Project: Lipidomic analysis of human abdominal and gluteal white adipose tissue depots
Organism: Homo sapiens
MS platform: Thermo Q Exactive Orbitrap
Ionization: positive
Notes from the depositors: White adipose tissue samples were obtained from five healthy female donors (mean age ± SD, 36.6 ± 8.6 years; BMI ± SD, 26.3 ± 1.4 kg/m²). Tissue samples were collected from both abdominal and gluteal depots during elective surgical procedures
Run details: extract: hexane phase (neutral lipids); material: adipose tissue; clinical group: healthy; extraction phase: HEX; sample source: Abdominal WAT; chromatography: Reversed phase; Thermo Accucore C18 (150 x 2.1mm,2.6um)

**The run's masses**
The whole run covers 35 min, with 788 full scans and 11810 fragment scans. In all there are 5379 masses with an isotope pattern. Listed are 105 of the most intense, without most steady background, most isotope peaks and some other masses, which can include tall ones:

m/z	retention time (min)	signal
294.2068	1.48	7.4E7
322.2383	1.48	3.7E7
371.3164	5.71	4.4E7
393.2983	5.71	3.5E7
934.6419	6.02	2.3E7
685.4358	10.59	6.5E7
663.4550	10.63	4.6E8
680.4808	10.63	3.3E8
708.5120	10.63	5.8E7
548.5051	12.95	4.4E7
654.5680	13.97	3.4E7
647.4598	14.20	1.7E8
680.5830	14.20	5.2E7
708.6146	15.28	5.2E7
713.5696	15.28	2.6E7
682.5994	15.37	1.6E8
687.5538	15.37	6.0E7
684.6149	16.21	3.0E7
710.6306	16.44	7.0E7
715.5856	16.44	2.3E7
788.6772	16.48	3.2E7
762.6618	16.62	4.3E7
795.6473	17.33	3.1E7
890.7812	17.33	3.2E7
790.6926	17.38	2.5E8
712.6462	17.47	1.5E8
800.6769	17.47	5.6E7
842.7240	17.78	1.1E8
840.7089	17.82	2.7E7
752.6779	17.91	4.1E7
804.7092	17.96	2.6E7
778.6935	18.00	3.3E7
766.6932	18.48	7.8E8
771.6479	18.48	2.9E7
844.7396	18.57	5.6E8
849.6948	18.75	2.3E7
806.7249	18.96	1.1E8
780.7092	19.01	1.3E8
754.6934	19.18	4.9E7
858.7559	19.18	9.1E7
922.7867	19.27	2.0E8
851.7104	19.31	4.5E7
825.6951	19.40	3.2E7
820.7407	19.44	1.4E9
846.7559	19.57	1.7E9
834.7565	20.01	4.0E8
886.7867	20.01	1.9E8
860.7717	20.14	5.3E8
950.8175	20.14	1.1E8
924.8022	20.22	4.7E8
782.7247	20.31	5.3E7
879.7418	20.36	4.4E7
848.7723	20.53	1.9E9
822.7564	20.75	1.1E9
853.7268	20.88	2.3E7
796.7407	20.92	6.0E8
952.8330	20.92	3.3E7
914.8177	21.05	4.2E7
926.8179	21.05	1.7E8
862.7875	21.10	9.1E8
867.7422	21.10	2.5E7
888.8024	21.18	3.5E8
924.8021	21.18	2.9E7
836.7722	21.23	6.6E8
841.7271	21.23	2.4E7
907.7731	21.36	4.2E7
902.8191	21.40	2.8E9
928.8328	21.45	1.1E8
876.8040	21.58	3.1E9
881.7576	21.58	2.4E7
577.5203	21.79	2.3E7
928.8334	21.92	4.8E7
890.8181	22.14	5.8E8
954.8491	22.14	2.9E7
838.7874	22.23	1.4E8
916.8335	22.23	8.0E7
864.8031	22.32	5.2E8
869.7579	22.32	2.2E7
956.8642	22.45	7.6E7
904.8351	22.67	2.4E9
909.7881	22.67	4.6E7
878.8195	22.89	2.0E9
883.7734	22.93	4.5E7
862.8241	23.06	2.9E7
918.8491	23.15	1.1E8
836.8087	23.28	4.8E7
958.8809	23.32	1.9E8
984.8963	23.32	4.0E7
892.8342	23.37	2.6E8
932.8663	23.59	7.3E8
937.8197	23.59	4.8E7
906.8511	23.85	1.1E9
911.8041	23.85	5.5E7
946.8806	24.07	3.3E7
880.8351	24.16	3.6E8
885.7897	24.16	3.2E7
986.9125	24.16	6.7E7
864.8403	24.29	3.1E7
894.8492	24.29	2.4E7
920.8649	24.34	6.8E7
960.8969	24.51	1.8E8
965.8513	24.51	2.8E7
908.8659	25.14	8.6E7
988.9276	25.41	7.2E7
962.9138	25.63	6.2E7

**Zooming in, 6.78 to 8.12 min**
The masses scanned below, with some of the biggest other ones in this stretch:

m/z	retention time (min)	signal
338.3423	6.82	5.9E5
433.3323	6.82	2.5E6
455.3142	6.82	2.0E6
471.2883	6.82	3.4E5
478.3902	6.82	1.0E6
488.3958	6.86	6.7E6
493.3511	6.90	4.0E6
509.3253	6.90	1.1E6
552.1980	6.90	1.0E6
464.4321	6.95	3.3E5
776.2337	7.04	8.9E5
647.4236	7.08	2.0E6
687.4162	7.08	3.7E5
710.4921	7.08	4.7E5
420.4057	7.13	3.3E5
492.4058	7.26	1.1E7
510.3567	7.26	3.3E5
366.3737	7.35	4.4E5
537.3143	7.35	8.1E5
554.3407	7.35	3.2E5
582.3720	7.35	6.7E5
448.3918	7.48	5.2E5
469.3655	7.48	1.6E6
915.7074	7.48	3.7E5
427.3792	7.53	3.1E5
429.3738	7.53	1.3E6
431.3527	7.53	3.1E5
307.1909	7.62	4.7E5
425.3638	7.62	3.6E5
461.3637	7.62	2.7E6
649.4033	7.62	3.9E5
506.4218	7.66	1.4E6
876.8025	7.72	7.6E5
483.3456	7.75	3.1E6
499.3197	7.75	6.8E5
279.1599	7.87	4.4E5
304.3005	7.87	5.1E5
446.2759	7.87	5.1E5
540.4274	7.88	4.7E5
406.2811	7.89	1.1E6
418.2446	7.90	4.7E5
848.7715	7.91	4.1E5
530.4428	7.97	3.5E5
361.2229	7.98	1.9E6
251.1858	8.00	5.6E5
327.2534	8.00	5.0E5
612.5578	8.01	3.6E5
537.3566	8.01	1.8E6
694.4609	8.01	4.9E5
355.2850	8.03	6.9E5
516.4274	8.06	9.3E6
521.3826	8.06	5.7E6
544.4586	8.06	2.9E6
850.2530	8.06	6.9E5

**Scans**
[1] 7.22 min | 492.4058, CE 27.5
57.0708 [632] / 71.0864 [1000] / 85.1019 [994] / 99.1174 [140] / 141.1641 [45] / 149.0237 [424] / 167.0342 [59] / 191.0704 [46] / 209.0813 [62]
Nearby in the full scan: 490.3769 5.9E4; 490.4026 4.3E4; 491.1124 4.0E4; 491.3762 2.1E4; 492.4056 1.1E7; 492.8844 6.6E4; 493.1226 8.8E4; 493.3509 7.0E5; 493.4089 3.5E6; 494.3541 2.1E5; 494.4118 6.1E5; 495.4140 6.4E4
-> C30H54NO4+; most likely C30H50O4 as [M+NH4]+. No structure assigned. Estimated probability 0.93.
Peak assignments:
m/z 57.0708 C4H9+
m/z 71.0864 C5H11+
m/z 85.1019 C6H13+
m/z 99.1174 C7H15+
m/z 141.1641 C10H21+
m/z 149.0237 C8H5O3+
m/z 167.0342 C8H7O4+
m/z 191.0704 C11H11O3+
m/z 209.0813 C11H13O4+
Candidates for C30H50O4 [M+NH4]+, with the chance of each:
Diundecyl phthalate, CCCCCCCCCCCOC(=O)c1ccccc1C(=O)OCCCCCCCCCCC, p=15%
bis(9-methyldecyl) benzene-1,2-dicarboxylate, CC(C)CCCCCCCCOC(=O)c1ccccc1C(=O)OCCCCCCCCC(C)C, p=11%
1-O-decyl 2-O-dodecyl benzene-1,2-dicarboxylate, CCCCCCCCCCCCOC(=O)c1ccccc1C(=O)OCCCCCCCCCC, p=4%
not listed, p=70%

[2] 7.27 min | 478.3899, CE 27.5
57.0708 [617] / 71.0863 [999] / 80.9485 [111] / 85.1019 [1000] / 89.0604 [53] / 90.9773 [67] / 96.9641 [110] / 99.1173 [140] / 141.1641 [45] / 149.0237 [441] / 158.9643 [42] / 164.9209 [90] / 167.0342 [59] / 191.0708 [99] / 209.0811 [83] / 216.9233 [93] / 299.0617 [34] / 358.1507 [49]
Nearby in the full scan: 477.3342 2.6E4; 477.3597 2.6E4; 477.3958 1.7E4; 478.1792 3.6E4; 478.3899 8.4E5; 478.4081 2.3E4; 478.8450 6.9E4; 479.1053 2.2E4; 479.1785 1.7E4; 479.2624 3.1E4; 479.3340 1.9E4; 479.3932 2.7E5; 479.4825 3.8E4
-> Best ion formula, uncertain: C29H52NO4+. Estimated probability 0.72.
Peak assignments:
m/z 57.0708 C4H9+
m/z 71.0863 C5H11+
m/z 85.1019 C6H13+
m/z 99.1173 C7H15+
m/z 141.1641 C10H21+
m/z 149.0237 C8H5O3+
m/z 167.0342 C8H7O4+
m/z 191.0708 C11H11O3+
m/z 209.0811 C11H13O4+

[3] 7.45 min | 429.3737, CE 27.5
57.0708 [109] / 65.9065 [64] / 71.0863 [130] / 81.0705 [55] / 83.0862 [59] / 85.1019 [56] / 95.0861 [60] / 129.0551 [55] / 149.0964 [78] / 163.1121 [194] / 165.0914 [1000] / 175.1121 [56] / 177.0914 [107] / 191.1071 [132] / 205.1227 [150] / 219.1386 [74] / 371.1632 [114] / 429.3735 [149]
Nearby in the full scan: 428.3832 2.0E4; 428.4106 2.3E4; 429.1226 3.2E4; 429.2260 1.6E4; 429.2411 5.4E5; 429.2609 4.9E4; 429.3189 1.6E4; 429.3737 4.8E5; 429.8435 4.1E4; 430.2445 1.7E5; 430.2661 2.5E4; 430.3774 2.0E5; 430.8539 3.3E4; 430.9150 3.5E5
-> Ion formula C29H49O2+; adduct and structure open. Estimated probability 0.99.
Peak assignments:
m/z 57.0708 C4H9+
m/z 71.0863 C5H11+
m/z 81.0705 C6H9+
m/z 83.0862 C6H11+
m/z 85.1019 C6H13+
m/z 95.0861 C7H11+
m/z 149.0964 C10H13O+
m/z 163.1121 C11H15O+
m/z 165.0914 C10H13O2+
m/z 175.1121 C12H15O+
m/z 177.0914 C11H13O2+
m/z 191.1071 C12H15O2+
m/z 205.1227 C13H17O2+
m/z 219.1386 C14H19O2+
m/z 429.3735 C29H49O2+ precursor
Candidates, with the chance of each:
Cc1c(C)c2c(c(C)c1O)C=CC(C)(CCCC(C)CCCC(C)CCCC(C)C)O2 as [M+H]+, p=12%
Tocopherylquinone, CC1=C(C)C(=O)C(CCC(C)(O)CCCC(C)CCCC(C)CCCC(C)C)=C(C)C1=O as [M+H-H2O]+, p=9%
Cc1c(C)c2c(c(C)c1O)CCC(C)(CCCC(C)CCCC(C)CCCC(C)(C)O)O2 as [M+H-H2O]+, p=4%
13-hydroxy-alpha-tocopherol, Cc1c(C)c2c(c(C)c1O)CCC(C)(CCCC(C)CCCC(C)CCCC(C)CO)O2 as [M+H-H2O]+, p=3%
not listed, p=72%

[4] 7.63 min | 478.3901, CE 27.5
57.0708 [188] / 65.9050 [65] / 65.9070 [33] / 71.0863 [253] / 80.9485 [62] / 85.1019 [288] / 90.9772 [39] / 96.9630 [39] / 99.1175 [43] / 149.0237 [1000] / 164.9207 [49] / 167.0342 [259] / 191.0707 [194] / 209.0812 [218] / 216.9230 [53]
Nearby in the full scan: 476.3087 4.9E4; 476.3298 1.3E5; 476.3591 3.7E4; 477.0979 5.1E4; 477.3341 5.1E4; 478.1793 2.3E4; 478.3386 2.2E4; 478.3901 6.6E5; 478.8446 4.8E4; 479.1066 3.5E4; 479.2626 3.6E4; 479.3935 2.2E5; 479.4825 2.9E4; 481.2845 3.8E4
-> C29H52NO4+; most likely C29H48O4 as [M+NH4]+. No structure assigned. Estimated probability 0.94.
Peak assignments:
m/z 57.0708 C4H9+
m/z 71.0863 C5H11+
m/z 85.1019 C6H13+
m/z 99.1175 C7H15+
m/z 149.0237 C8H5O3+
m/z 167.0342 C8H7O4+
m/z 191.0707 C11H11O3+
m/z 209.0812 C11H13O4+
Candidates for C29H48O4 [M+NH4]+, with the chance of each:
1-O-decyl 2-O-undecyl benzene-1,2-dicarboxylate, CCCCCCCCCCCOC(=O)c1ccccc1C(=O)OCCCCCCCCCC, p=10%
2-O-octadecyl 1-O-propyl benzene-1,2-dicarboxylate, CCCCCCCCCCCCCCCCCCOC(=O)c1ccccc1C(=O)OCCC, p=5%
not listed, p=85%

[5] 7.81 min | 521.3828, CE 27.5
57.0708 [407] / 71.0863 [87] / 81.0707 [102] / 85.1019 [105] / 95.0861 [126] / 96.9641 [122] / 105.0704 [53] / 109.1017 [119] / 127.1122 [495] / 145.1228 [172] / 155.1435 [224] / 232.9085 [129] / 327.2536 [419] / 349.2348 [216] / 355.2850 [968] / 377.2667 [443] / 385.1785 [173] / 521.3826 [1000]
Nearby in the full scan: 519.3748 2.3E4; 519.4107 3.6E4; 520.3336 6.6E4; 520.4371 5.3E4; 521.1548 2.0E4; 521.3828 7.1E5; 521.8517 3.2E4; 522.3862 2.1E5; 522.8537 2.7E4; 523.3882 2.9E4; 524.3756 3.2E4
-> C29H54NaO6+; most likely C29H54O6 as [M+Na]+. No structure assigned. Estimated probability 0.98. Likely class: Glycerolipids.
Peak assignments:
m/z 57.0708 C4H9+
m/z 71.0863 C5H11+
m/z 81.0707 C6H9+
m/z 85.1019 C6H13+
m/z 95.0861 C7H11+
m/z 105.0704 C8H9+
m/z 109.1017 C8H13+
m/z 127.1122 C8H15O+
m/z 145.1228 C8H17O2+
m/z 155.1435 C10H19O+
m/z 327.2536 C19H35O4+
m/z 521.3826 C29H54NaO6+ precursor

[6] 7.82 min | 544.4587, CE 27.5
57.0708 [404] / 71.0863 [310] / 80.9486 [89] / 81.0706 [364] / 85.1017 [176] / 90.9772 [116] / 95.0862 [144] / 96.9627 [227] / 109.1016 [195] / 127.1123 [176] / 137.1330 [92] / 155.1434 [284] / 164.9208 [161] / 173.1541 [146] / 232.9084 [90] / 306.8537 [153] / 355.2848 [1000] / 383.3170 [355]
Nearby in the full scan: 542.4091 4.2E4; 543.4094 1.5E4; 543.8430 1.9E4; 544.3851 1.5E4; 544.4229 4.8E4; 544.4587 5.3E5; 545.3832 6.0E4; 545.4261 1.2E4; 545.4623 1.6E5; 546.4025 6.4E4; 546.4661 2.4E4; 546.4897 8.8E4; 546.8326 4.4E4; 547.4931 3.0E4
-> C31H62NO6+; most likely C31H58O6 as [M+NH4]+. No structure assigned. Estimated probability 0.95.
Peak assignments:
m/z 57.0708 C4H9+
m/z 71.0863 C5H11+
m/z 81.0706 C6H9+
m/z 85.1017 C6H13+
m/z 95.0862 C7H11+
m/z 109.1016 C8H13+
m/z 127.1123 C8H15O+
m/z 137.1330 C10H17+
m/z 155.1434 C10H19O+
m/z 173.1541 C10H21O2+
m/z 355.2848 C21H39O4+
m/z 383.3170 C23H43O4+

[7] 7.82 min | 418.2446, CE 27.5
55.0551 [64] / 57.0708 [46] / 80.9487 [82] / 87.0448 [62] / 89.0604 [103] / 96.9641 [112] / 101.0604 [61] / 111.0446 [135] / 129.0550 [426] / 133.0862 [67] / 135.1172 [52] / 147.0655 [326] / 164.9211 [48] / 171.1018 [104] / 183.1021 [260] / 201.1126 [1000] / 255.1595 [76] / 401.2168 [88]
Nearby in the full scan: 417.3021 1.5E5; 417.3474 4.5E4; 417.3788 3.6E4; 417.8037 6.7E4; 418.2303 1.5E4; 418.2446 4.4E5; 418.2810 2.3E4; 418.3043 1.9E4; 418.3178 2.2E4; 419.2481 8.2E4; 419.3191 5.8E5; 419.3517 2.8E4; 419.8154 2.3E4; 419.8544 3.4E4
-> Ion formula C20H36NO8+; adduct and structure open. Estimated probability 1.00.
Peak assignments:
m/z 55.0551 C4H7+
m/z 57.0708 C4H9+
m/z 87.0448 C4H7O2+
m/z 89.0604 C4H9O2+
m/z 101.0604 C5H9O2+
m/z 111.0446 C6H7O2+
m/z 129.0550 C6H9O3+
m/z 133.0862 C6H13O3+
m/z 147.0655 C6H11O4+
m/z 171.1018 C9H15O3+
m/z 183.1021 C10H15O3+
m/z 201.1126 C10H17O4+
m/z 255.1595 C14H23O4+

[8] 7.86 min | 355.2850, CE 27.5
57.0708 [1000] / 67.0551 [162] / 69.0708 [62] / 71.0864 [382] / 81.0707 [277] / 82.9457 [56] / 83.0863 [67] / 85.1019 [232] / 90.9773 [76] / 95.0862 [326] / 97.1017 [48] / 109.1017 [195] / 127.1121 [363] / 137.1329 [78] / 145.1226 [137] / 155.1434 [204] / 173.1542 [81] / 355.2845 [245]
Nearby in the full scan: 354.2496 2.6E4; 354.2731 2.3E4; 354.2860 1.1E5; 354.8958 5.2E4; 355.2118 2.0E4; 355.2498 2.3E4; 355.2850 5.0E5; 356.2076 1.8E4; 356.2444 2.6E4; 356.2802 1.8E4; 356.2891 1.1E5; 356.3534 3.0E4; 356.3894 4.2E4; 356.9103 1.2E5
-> Ion formula C21H39O4+; adduct and structure open. May be an in-source fragment. Estimated probability 0.98.
Peak assignments:
m/z 57.0708 C4H9+
m/z 67.0551 C5H7+
m/z 69.0708 C5H9+
m/z 71.0864 C5H11+
m/z 81.0707 C6H9+
m/z 83.0863 C6H11+
m/z 85.1019 C6H13+
m/z 95.0862 C7H11+
m/z 97.1017 C7H13+
m/z 109.1017 C8H13+
m/z 127.1121 C8H15O+
m/z 137.1329 C10H17+
m/z 145.1226 C8H17O2+
m/z 155.1434 C10H19O+
m/z 173.1542 C10H21O2+
m/z 355.2845 C21H39O4+ precursor

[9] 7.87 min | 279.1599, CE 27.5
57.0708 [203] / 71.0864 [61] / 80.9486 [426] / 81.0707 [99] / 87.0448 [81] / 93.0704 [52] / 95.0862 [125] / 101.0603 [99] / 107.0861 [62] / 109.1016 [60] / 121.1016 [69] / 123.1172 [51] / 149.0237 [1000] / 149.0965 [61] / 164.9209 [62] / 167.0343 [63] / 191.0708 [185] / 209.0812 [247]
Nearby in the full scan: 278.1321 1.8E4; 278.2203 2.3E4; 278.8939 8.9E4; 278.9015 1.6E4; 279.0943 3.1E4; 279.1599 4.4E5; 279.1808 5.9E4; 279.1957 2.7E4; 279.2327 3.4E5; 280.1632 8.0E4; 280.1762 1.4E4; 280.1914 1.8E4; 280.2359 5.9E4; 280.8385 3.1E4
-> C16H23O4+; most likely C16H22O4 as [M+H]+. No structure assigned. Estimated probability 0.95.
Peak assignments:
m/z 57.0708 C4H9+
m/z 71.0864 C5H11+
m/z 81.0707 C6H9+
m/z 87.0448 C4H7O2+
m/z 93.0704 C7H9+
m/z 95.0862 C7H11+
m/z 101.0603 C5H9O2+
m/z 107.0861 C8H11+
m/z 109.1016 C8H13+
m/z 149.0237 C8H5O3+
m/z 149.0965 C10H13O+
m/z 167.0343 C8H7O4+
m/z 191.0708 C11H11O3+
m/z 209.0812 C11H13O4+
Candidates for C16H22O4 [M+H]+, with the chance of each:
2-O-pentan-2-yl 1-O-propyl benzene-1,2-dicarboxylate, CCCOC(=O)c1ccccc1C(=O)OC(C)CCC, p=6%
Dibutyl phthalate, CCCCOC(=O)c1ccccc1C(=O)OCCCC, p=4%
Diisobutyl phthalate, CC(C)COC(=O)c1ccccc1C(=O)OCC(C)C, p=3%
not listed, p=87%

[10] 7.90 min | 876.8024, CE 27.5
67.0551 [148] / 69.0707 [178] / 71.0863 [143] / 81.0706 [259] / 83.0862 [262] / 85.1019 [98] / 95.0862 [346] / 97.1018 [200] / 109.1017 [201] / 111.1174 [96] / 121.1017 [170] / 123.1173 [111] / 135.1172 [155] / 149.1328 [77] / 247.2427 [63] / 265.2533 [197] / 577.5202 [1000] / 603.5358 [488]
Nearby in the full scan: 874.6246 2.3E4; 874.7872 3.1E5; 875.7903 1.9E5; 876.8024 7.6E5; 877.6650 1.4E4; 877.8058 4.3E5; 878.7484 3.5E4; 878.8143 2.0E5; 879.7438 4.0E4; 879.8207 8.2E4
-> triacylglycerol; TG 52:2; C55H102O6; [M+NH4]+.
Peak assignments:
m/z 67.0551 C5H7+
m/z 69.0707 C5H9+
m/z 71.0863 C5H11+
m/z 81.0706 C6H9+
m/z 83.0862 C6H11+
m/z 85.1019 C6H13+
m/z 95.0862 C7H11+
m/z 97.1018 C7H13+
m/z 109.1017 C8H13+
m/z 111.1174 C8H15+
m/z 149.1328 C11H17+
m/z 247.2427 C18H31+
m/z 265.2533 C18H33O+
m/z 577.5202 C37H69O4+
m/z 603.5358 C39H71O4+

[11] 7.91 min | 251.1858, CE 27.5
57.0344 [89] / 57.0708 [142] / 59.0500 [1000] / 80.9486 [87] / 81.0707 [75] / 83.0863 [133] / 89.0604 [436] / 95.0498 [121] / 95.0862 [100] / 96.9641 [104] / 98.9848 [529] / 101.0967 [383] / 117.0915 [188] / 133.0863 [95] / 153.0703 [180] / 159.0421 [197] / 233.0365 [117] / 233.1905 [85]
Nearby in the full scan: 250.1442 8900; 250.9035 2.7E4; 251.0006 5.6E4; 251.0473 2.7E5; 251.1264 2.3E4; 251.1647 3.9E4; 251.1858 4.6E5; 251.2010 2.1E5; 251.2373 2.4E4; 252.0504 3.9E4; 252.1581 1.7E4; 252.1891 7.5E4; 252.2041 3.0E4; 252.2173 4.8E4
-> C12H27O5+; most likely C12H26O5 as [M+H]+. No structure assigned. Estimated probability 0.97.
Peak assignments:
m/z 57.0344 C3H5O+
m/z 57.0708 C4H9+
m/z 59.0500 C3H7O+
m/z 81.0707 C6H9+
m/z 83.0863 C6H11+
m/z 89.0604 C4H9O2+
m/z 95.0498 C6H7O+
m/z 95.0862 C7H11+
m/z 101.0967 C6H13O+
m/z 117.0915 C6H13O2+
m/z 133.0863 C6H13O3+

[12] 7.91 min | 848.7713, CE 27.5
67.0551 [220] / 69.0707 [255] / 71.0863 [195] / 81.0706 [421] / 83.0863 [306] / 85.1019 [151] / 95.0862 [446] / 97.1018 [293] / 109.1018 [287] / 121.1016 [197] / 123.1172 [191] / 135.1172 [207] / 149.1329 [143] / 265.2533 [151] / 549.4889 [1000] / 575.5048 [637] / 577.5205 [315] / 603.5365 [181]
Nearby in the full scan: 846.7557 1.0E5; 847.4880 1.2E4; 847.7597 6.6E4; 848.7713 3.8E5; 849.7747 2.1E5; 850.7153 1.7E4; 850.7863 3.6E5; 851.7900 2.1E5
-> [M+NH4]+ of TG 50:2, C53H98O6 (rule-based lipid annotation).
Peak assignments:
m/z 67.0551 C5H7+
m/z 69.0707 C5H9+
m/z 71.0863 C5H11+
m/z 81.0706 C6H9+
m/z 83.0863 C6H11+
m/z 85.1019 C6H13+
m/z 95.0862 C7H11+
m/z 97.1018 C7H13+
m/z 109.1018 C8H13+
m/z 149.1329 C11H17+
m/z 265.2533 C18H33O+
m/z 549.4889 C35H65O4+
m/z 575.5048 C37H67O4+
m/z 577.5205 C37H69O4+
m/z 603.5365 C39H71O4+

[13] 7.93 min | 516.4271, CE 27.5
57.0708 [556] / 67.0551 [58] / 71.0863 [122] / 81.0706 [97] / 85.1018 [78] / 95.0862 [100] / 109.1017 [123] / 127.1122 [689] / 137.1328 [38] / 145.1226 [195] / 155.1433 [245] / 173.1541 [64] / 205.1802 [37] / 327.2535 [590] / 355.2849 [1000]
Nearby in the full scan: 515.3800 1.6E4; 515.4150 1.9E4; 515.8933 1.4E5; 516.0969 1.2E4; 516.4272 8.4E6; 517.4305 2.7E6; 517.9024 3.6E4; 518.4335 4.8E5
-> Elutes with scan 5, and together they fit one molecule, C29H54O6, as [M+Na]+ there and [M+NH4]+ here. So this ion is probably C29H58NO6+.
Peak assignments:
m/z 57.0708 C4H9+
m/z 67.0551 C5H7+
m/z 71.0863 C5H11+
m/z 81.0706 C6H9+
m/z 85.1018 C6H13+
m/z 95.0862 C7H11+
m/z 109.1017 C8H13+
m/z 127.1122 C8H15O+
m/z 145.1226 C8H17O2+
m/z 155.1433 C10H19O+
m/z 173.1541 C10H21O2+
m/z 327.2535 C19H35O4+
m/z 355.2849 C21H39O4+

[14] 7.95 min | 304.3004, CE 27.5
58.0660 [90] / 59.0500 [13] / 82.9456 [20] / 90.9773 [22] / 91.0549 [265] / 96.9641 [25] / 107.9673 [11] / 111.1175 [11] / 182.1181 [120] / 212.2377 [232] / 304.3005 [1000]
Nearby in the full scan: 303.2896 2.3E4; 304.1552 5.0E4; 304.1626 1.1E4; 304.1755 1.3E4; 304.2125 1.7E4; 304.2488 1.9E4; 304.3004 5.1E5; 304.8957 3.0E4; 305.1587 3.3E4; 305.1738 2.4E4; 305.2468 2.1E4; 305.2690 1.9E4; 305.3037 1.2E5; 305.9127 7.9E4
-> Benzododecinium, CCCCCCCCCCCC[N+](C)(C)Cc1ccccc1 or a close isomer (C21H38N, [M]+). Estimated probability 0.98. Likely class: Benzene and substituted derivatives.
Peak assignments:
m/z 58.0660 C3H8N+
m/z 91.0549 C7H7+
m/z 212.2377 C14H30N+
m/z 304.3005 C21H38N+ precursor

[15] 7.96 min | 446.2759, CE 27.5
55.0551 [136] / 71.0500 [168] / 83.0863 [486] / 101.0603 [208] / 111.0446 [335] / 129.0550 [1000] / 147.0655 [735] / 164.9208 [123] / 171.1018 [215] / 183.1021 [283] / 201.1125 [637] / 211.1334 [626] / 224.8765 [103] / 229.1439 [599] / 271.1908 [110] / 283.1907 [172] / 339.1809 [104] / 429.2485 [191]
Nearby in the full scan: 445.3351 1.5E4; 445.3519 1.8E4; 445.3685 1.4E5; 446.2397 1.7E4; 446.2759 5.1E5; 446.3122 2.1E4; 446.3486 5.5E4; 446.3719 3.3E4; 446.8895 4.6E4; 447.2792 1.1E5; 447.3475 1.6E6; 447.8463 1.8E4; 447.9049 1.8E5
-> C22H40NO8+; most likely C22H36O8 as [M+NH4]+. No structure assigned. Estimated probability 0.91.
Peak assignments:
m/z 55.0551 C4H7+
m/z 71.0500 C4H7O+
m/z 83.0863 C6H11+
m/z 101.0603 C5H9O2+
m/z 111.0446 C6H7O2+
m/z 129.0550 C6H9O3+
m/z 147.0655 C6H11O4+
m/z 171.1018 C9H15O3+
m/z 183.1021 C10H15O3+
m/z 201.1125 C10H17O4+
m/z 211.1334 C12H19O3+
m/z 229.1439 C12H21O4+
m/z 271.1908 C15H27O4+
Candidates for C22H36O8 [M+NH4]+, with the chance of each:
O=C1CCCCC(=O)OCCCCOC(=O)CCCCC(=O)OCCCCCCO1 (in silico), p=9%
CC1(C)COC(=O)CCCCC(=O)OCC(C)(C)COC(=O)CCCCC(=O)OC1, p=4%
O=C1CCCCCCC(=O)OCCCCOC(=O)CCCCC(=O)OCCCCO1 (in silico), p=3%
not listed, p=84%

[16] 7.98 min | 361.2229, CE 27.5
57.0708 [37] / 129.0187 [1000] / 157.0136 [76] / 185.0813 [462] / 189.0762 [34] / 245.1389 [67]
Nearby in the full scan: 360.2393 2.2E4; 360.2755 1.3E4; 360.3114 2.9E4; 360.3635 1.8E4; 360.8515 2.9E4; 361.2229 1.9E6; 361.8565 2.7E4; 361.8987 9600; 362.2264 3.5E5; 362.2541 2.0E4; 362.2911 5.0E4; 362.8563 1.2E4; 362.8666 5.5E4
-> [M+H]+ of Tributyl citrate (C18H32O7); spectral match. CCCCOC(=O)CC(O)(CC(=O)OCCCC)C(=O)OCCCC.
Peak assignments:
m/z 57.0708 C4H9+ (piece *CCCC)
m/z 129.0187 C5H5O4+
m/z 157.0136 C6H5O5+
m/z 185.0813 C9H13O4+

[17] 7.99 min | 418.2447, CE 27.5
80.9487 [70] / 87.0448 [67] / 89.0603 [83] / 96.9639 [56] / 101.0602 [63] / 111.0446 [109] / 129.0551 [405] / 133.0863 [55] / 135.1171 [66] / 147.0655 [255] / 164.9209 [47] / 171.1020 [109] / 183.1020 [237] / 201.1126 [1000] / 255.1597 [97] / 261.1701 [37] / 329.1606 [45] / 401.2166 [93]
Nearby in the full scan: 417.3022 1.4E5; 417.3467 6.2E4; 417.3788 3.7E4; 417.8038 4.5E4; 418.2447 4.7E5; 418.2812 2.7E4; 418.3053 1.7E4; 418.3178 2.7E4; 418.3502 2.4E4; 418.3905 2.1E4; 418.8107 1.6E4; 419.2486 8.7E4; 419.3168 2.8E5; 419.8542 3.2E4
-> Ion formula C20H36NO8+; adduct and structure open. Estimated probability 1.00.
Peak assignments:
m/z 87.0448 C4H7O2+
m/z 89.0603 C4H9O2+
m/z 101.0602 C5H9O2+
m/z 111.0446 C6H7O2+
m/z 129.0551 C6H9O3+
m/z 133.0863 C6H13O3+
m/z 147.0655 C6H11O4+
m/z 171.1020 C9H15O3+
m/z 183.1020 C10H15O3+
m/z 201.1126 C10H17O4+
m/z 255.1597 C14H23O4+
m/z 329.1606 C16H25O7+

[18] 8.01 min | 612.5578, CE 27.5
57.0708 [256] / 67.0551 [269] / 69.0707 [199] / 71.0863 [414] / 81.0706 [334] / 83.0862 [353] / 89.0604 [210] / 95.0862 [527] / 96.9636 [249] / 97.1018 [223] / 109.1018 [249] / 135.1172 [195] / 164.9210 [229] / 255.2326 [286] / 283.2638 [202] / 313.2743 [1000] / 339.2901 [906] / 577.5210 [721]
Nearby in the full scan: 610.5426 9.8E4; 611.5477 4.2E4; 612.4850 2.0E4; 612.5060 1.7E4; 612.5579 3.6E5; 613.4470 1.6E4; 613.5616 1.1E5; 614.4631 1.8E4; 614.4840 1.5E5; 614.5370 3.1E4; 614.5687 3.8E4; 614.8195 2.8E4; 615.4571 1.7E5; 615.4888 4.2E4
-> DG 16:0_18:1, C37H70O5, [M+NH4]+; diacylglycerol by its class-specific fragments.
Peak assignments:
m/z 57.0708 C4H9+
m/z 67.0551 C5H7+
m/z 69.0707 C5H9+
m/z 71.0863 C5H11+
m/z 81.0706 C6H9+
m/z 83.0862 C6H11+
m/z 95.0862 C7H11+
m/z 97.1018 C7H13+
m/z 109.1018 C8H13+
m/z 255.2326 C16H31O2+
m/z 283.2638 C18H35O2+
m/z 313.2743 C19H37O3+
m/z 339.2901 C21H39O3+
m/z 577.5210 C37H69O4+

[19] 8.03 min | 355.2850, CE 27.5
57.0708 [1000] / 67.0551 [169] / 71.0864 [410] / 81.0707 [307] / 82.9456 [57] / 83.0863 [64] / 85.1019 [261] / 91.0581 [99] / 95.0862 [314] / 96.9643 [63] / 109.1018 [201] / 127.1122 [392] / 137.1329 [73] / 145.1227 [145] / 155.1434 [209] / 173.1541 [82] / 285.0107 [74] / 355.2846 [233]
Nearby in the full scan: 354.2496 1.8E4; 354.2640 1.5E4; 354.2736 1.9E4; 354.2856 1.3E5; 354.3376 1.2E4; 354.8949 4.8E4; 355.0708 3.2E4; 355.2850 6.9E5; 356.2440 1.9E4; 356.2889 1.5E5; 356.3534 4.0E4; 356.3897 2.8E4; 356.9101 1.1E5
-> Ion formula C21H39O4+; adduct and structure open. May be an in-source fragment. Estimated probability 0.98.
Peak assignments:
m/z 57.0708 C4H9+
m/z 67.0551 C5H7+
m/z 71.0864 C5H11+
m/z 81.0707 C6H9+
m/z 83.0863 C6H11+
m/z 85.1019 C6H13+
m/z 95.0862 C7H11+
m/z 109.1018 C8H13+
m/z 127.1122 C8H15O+
m/z 137.1329 C10H17+
m/z 145.1227 C8H17O2+
m/z 155.1434 C10H19O+
m/z 173.1541 C10H21O2+
m/z 355.2846 C21H39O4+ precursor

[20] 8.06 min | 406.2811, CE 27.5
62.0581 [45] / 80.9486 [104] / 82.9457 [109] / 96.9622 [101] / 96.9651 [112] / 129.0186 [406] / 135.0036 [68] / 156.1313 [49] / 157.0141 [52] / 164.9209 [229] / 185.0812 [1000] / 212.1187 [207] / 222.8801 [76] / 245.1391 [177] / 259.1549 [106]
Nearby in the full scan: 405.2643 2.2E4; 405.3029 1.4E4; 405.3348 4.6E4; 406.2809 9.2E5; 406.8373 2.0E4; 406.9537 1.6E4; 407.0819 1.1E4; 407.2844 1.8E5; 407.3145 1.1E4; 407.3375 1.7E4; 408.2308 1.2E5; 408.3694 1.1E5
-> C20H40NO7+; most likely C20H36O7 as [M+NH4]+. No structure assigned. Estimated probability 0.95.
Peak assignments:
m/z 129.0186 C5H5O4+
m/z 157.0141 C6H5O5+
m/z 185.0812 C9H13O4+
m/z 245.1391 C12H21O5+
m/z 259.1549 C13H23O5+
Candidates for C20H36O7 [M+NH4]+, with the chance of each:
CCCCCCOC(=O)C(O)(CC(=O)OCCCC)CC(=O)OCCCC, p=20%
CCCCCCOC(=O)CC(O)(CC(=O)OCCCC)C(=O)OCCCC (in silico), p=12%
not listed, p=68%

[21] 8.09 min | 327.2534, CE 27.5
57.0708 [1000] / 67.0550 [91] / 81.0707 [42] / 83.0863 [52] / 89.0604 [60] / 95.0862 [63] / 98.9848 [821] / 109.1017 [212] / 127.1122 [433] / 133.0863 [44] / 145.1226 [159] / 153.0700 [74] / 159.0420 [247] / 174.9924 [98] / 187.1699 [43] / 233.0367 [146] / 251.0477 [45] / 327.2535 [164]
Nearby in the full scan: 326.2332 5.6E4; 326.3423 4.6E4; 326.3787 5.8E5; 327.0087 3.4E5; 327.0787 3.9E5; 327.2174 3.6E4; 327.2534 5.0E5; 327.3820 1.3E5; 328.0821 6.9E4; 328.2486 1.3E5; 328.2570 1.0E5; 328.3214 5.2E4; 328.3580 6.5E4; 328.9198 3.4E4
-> Ion formula C19H35O4+; adduct and structure open. May be an in-source fragment. Estimated probability 0.97.
Peak assignments:
m/z 57.0708 C4H9+
m/z 67.0550 C5H7+
m/z 81.0707 C6H9+
m/z 83.0863 C6H11+
m/z 95.0862 C7H11+
m/z 109.1017 C8H13+
m/z 127.1122 C8H15O+
m/z 145.1226 C8H17O2+
m/z 187.1699 C11H23O2+
m/z 327.2535 C19H35O4+ precursor

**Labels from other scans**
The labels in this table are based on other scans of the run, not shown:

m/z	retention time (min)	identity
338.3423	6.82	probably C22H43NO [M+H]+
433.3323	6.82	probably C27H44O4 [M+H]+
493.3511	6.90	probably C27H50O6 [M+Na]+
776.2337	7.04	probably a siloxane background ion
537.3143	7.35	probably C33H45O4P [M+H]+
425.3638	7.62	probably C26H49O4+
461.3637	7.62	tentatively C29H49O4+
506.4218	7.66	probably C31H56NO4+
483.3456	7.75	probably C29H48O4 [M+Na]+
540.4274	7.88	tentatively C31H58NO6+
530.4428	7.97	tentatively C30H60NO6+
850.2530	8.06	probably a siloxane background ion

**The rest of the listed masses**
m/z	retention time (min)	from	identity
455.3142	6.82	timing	probably [M+Na]+ of the molecule that gives 433.3323 (C27H44O4)
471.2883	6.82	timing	probably [M+K]+ of the molecule that gives 433.3323 (C27H44O4)
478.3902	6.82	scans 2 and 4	probably C29H48O4 [M+NH4]+
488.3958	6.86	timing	probably [M+NH4]+ of the molecule that gives 493.3511 (C27H50O6)
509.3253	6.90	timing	probably [M+K]+ of the molecule that gives 493.3511 (C27H50O6)
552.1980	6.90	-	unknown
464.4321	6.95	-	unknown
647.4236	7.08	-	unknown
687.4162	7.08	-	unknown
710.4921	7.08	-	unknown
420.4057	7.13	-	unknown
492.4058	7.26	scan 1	probably C30H50O4 [M+NH4]+
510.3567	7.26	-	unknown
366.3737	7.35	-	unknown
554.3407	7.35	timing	probably [M+NH4]+ of the molecule that gives 537.3143 (C33H45O4P)
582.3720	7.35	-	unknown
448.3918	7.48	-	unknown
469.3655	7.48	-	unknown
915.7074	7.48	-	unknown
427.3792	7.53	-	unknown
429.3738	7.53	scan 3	C29H49O2+
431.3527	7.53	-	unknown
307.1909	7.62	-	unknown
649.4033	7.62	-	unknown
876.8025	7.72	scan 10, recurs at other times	TG 52:2, C55H102O6 [M+NH4]+ (perhaps background, or a peak's tail)
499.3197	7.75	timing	probably [M+K]+ of the molecule that gives 483.3456 (C29H48O4)
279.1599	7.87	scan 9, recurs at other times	probably C16H22O4 [M+H]+ (perhaps background, or a peak's tail)
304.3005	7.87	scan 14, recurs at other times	Benzododecinium or an isomer, C21H38N [M]+, usually a lab contaminant (perhaps background, or a peak's tail)
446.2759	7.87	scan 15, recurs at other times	probably C22H36O8 [M+NH4]+ (perhaps background, or a peak's tail)
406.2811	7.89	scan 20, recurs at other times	probably C20H36O7 [M+NH4]+ (perhaps background, or a peak's tail)
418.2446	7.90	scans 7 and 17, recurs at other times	C20H36NO8+ (perhaps background, or a peak's tail)
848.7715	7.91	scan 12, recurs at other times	TG 50:2, C53H98O6 [M+NH4]+ (perhaps background, or a peak's tail)
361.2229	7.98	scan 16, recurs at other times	putatively Tributyl citrate, C18H32O7 [M+H]+, usually a lab contaminant (perhaps background, or a peak's tail)
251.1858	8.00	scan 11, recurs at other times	probably C12H26O5 [M+H]+ (perhaps background, or a peak's tail)
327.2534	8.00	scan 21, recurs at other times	probably C19H35O4+ (perhaps background, or a peak's tail)
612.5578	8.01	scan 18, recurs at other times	DG 16:0_18:1, C37H70O5 [M+NH4]+ (perhaps background, or a peak's tail)
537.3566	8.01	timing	probably [M+K]+ of the molecule that gives 516.4274 (C29H54O6)
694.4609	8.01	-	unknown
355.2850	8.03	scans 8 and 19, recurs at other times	C21H39O4+ (perhaps background, or a peak's tail)
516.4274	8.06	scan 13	probably C29H54O6 [M+NH4]+
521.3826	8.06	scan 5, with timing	probably [M+Na]+ of the molecule that gives 516.4274 (C29H54O6)
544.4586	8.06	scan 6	probably C31H58O6 [M+NH4]+

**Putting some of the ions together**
- At 6.82 min, 3 masses probably come from one molecule, C27H44O4: 433.3323 [M+H]+, 455.3142 [M+Na]+ and 471.2883 [M+K]+.
- At 6.90 min, 3 masses probably come from one molecule, C27H50O6: 493.3511 [M+Na]+, 488.3958 [M+NH4]+ and 509.3253 [M+K]+.
- At 7.35 min, 2 masses probably come from one molecule, C33H45O4P: 537.3143 [M+H]+ and 554.3407 [M+NH4]+.
- At 7.75 min, 2 masses probably come from one molecule, C29H48O4: 483.3456 [M+Na]+ and 499.3197 [M+K]+.
- At 8.06 min, 3 masses probably come from one molecule, C29H54O6: 516.4274 [M+NH4]+, 521.3826 [M+Na]+ and 537.3566 [M+K]+.